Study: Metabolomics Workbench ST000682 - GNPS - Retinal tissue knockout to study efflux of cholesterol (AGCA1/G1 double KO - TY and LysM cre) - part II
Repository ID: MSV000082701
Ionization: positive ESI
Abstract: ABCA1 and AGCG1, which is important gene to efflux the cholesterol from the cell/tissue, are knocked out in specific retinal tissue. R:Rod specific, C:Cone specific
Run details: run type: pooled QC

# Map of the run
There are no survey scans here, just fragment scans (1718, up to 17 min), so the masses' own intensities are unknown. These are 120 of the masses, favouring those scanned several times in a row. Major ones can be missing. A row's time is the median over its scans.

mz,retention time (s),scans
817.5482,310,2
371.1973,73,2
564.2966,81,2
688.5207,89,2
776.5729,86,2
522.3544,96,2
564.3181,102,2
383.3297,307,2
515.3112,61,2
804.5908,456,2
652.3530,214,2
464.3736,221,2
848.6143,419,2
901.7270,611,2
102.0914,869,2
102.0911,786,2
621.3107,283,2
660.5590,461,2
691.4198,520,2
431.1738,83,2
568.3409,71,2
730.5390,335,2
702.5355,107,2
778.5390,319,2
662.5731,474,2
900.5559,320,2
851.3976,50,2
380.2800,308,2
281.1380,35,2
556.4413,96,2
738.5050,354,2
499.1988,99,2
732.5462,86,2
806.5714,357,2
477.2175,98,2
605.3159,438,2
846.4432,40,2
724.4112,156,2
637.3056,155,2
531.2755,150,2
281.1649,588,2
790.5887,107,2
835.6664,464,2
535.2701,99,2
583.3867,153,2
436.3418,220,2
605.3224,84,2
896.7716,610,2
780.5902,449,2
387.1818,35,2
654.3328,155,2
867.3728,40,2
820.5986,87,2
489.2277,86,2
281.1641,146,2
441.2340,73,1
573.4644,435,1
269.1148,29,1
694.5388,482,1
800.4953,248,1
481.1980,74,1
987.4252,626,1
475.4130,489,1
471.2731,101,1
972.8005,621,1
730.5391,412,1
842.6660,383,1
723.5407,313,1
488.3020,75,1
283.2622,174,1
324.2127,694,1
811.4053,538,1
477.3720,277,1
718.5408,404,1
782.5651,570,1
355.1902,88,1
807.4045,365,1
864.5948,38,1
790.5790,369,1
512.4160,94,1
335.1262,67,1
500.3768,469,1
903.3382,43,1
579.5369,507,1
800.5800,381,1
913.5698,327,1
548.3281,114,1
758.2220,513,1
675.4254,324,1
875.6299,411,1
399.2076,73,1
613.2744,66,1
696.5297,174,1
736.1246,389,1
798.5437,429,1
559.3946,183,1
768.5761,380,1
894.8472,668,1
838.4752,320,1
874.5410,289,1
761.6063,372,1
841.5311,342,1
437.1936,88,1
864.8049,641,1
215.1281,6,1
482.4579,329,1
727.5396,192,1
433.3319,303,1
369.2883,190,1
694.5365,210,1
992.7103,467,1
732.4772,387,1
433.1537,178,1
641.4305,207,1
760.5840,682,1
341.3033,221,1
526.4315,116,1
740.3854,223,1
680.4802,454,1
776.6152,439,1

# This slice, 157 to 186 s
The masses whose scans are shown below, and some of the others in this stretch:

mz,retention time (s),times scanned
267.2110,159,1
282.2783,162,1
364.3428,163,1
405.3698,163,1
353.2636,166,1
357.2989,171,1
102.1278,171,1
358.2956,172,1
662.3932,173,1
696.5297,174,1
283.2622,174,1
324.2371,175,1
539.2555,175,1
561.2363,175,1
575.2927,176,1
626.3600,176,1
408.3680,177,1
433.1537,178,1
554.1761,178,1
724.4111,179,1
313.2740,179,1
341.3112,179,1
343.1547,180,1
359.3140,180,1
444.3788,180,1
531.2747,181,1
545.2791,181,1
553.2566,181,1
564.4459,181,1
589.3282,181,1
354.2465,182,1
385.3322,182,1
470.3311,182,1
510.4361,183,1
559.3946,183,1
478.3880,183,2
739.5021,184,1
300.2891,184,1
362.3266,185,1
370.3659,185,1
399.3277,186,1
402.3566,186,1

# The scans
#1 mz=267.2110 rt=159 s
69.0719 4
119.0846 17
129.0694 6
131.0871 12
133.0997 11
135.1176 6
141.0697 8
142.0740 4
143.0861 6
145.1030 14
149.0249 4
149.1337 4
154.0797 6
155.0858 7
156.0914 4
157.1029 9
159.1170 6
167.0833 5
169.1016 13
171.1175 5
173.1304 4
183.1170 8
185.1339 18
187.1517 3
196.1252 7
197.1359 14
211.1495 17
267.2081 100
Fragments with one fitting formula: 171.1175 C13H15+, 169.1016 C13H13+, 159.1170 C12H15+, 155.0858 C12H11+, 143.0861 C11H11+, 141.0697 C11H9+, 135.1176 C10H15+, 129.0694 C10H9+. No confident formula. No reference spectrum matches.

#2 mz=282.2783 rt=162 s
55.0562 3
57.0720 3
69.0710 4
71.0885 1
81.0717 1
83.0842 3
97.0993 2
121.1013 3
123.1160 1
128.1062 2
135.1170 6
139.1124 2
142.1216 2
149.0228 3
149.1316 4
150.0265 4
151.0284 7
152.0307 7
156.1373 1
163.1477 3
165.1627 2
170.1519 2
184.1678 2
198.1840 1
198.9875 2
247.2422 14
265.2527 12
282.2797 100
Best ion formula, uncertain: C18H36NO+. (p = 0.53).
Annotated peaks:
121.1013 C9H13+
123.1160 C9H15+
128.1062 C7H14NO+
135.1170 C10H15+
139.1124 C9H15O+
142.1216 C8H16NO+
149.1316 C11H17+
156.1373 C9H18NO+
165.1627 C12H21+
198.1840 C12H24NO+ loss of C6H12
247.2422 C18H31+ loss of H2O + NH3
265.2527 C18H33O+ loss of NH3
282.2797 C18H36NO+ (precursor)

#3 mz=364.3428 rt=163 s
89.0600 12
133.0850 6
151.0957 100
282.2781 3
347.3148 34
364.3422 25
Likely 2-[2-(2-tetradecoxyethoxy)ethoxy]ethanol, CCCCCCCCCCCCCCOCCOCCOCCO or a close isomer (C20H42O4, [M+NH4]+). (p = 0.72). Class: Organooxygen compounds.
Annotated peaks:
151.0957 C6H15O4+
347.3148 C20H43O4+ loss of NH3
364.3422 C20H46NO4+ (precursor)

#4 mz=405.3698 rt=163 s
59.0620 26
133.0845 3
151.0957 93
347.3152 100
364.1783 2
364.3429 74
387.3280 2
Ion formula C22H49N2O4+; adduct and structure open. This ion alone may not settle the call. (p = 0.92).
Annotated peaks:
151.0957 C6H15O4+
347.3152 C20H43O4+ loss of C2H6N2

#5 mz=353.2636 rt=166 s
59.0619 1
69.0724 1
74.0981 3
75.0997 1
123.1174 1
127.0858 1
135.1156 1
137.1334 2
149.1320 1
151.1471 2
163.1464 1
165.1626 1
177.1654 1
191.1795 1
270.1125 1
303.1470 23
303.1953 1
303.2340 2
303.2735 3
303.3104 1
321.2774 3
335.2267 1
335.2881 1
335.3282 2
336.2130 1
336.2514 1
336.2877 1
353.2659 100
Fragments with one fitting formula: 137.1334 C10H17+, 123.1174 C9H15+. No confident formula. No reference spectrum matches.

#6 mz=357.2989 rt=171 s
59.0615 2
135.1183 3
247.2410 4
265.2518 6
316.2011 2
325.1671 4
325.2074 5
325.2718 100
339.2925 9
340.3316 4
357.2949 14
Best ion formula, uncertain: C21H41O4+. (p = 0.58).
Annotated peaks:
247.2410 C18H31+
265.2518 C18H33O+ loss of C3H8O3
325.2718 C20H37O3+ loss of CH4O

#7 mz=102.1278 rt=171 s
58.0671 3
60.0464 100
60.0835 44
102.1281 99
Best ion formula, uncertain: C6H16N+. Some main peaks are unassigned, so the spectrum may be mixed.

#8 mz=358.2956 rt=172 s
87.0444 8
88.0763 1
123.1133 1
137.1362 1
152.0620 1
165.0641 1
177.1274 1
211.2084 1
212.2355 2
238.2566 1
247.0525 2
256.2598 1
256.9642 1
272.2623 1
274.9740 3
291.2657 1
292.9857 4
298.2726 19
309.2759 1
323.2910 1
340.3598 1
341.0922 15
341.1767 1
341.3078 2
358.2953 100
Best ion formula, uncertain: C20H40NO4+. The call may need more than this one scan.

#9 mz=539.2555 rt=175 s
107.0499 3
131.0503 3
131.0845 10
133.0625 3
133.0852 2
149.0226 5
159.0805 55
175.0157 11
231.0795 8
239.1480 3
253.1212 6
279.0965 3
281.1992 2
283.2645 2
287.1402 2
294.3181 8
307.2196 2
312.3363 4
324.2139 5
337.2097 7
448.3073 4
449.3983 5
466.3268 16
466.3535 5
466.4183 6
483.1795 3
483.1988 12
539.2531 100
Best ion formula, uncertain: C31H40O6P+. (p = 0.64).
Annotated peaks:
107.0499 C7H7O+
131.0845 C10H11+
149.0226 C8H5O3+
159.0805 C11H11O+
175.0157 C6H8O4P+
231.0795 C17H11O+
287.1402 C14H24O4P+
539.2531 C31H40O6P+ (precursor)

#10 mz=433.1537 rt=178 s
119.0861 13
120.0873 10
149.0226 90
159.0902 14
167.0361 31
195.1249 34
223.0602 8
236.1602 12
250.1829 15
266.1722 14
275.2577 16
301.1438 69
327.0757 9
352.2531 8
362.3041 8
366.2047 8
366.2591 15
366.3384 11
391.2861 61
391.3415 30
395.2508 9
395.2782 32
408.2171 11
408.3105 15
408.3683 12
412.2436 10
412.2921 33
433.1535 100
Fragments with one fitting formula: 119.0861 C9H11+. No confident formula. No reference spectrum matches.

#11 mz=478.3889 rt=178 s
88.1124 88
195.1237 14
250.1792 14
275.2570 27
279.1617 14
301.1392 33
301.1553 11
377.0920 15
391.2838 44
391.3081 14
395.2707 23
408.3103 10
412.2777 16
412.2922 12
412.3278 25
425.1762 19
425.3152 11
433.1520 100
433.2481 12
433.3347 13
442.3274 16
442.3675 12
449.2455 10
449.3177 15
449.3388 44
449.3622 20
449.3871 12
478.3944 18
Precursor loses 2 H2O to 442.3675. Fragments with one fitting formula: 88.1124 C5H14N+. No confident formula. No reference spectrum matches.

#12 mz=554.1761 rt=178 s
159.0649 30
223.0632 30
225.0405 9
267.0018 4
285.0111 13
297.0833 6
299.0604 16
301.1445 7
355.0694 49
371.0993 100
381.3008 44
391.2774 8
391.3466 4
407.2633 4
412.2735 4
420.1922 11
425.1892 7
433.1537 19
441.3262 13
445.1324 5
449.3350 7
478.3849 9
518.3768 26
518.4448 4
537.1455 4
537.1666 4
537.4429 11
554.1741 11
Reads as siloxane background ion. (p = 0.60)

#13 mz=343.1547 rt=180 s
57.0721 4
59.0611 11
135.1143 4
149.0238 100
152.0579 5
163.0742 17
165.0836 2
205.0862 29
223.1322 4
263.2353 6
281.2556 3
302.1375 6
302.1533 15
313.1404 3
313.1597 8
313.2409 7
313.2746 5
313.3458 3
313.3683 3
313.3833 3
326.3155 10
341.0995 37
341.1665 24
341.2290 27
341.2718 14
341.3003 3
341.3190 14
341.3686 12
Ion C20H23O5+, likely [M+H]+ of C20H22O5; structure open.

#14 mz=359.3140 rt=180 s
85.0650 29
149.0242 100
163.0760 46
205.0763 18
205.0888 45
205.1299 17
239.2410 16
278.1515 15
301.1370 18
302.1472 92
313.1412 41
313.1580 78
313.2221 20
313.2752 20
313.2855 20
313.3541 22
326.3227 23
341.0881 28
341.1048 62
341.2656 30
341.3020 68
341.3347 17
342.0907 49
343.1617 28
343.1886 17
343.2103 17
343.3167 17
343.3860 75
Precursor loses H2O to 341.3020. No confident formula. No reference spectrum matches.

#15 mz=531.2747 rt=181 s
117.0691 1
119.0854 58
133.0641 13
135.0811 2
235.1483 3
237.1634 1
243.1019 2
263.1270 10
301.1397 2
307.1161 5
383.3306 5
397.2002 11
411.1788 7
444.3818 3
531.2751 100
Fragments with one fitting formula: 119.0854 C9H11+. Formula candidates: C33H39O6+ 0.49; C26H44O9P+ 0.15; C25H43N2O8S+ 0.09. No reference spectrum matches.

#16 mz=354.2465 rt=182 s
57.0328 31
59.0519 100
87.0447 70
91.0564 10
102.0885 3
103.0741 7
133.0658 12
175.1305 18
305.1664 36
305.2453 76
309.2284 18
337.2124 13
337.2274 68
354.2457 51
Fragments with one fitting formula: 87.0447 C4H7O2+, 57.0328 C3H5O+. No confident formula. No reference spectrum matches.

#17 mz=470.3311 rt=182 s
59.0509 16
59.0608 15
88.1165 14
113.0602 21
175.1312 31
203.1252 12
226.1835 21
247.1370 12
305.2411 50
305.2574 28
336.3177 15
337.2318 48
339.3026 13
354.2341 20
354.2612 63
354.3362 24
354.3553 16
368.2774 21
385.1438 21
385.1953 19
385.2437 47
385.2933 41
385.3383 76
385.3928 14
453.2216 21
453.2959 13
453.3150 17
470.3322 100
Fragments with one fitting formula: 113.0602 C6H9O2+, 59.0608 C2H7N2+. No confident formula. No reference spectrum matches.

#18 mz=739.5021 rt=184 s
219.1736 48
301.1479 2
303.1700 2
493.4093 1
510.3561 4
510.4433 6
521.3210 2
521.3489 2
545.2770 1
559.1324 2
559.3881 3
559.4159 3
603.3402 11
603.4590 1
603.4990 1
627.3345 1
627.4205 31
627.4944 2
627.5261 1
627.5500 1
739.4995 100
Formula candidates: C40H72N2O8P+ 0.09. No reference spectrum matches.

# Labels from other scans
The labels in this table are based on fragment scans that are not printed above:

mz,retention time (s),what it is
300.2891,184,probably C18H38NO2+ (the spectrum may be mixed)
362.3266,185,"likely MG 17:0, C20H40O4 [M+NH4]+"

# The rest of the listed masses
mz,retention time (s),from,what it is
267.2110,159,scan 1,not assigned
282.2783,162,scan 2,tentatively C18H36NO+
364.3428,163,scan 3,"likely 2-[2-(2-tetradecoxyethoxy)ethoxy]ethanol or an isomer, C20H42O4 [M+NH4]+, usually a lab contaminant"
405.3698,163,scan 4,probably C22H49N2O4+
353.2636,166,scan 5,not assigned
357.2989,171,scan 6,tentatively C21H41O4+
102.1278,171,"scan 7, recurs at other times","tentatively C6H16N+ (the spectrum may be mixed) (perhaps background, or a peak's tail)"
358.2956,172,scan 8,tentatively C20H40NO4+
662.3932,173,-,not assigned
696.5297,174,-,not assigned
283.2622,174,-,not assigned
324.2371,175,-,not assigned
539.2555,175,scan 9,tentatively C31H40O6P+
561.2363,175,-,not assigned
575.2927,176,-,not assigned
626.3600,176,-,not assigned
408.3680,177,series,"likely an ethoxylated polymer, in a series 44.026 Da apart in neutral mass"
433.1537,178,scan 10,not assigned
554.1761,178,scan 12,probably a siloxane background ion
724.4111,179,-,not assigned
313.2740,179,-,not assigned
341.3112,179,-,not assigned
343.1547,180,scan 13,probably C20H22O5 [M+H]+
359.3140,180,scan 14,not assigned
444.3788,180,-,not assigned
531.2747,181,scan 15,not assigned
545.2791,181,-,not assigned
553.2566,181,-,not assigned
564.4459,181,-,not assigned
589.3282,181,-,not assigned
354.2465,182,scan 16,not assigned
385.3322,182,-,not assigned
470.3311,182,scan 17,not assigned
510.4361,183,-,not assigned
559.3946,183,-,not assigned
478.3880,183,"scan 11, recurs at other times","not assigned (perhaps background, or a peak's tail)"
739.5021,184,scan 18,not assigned
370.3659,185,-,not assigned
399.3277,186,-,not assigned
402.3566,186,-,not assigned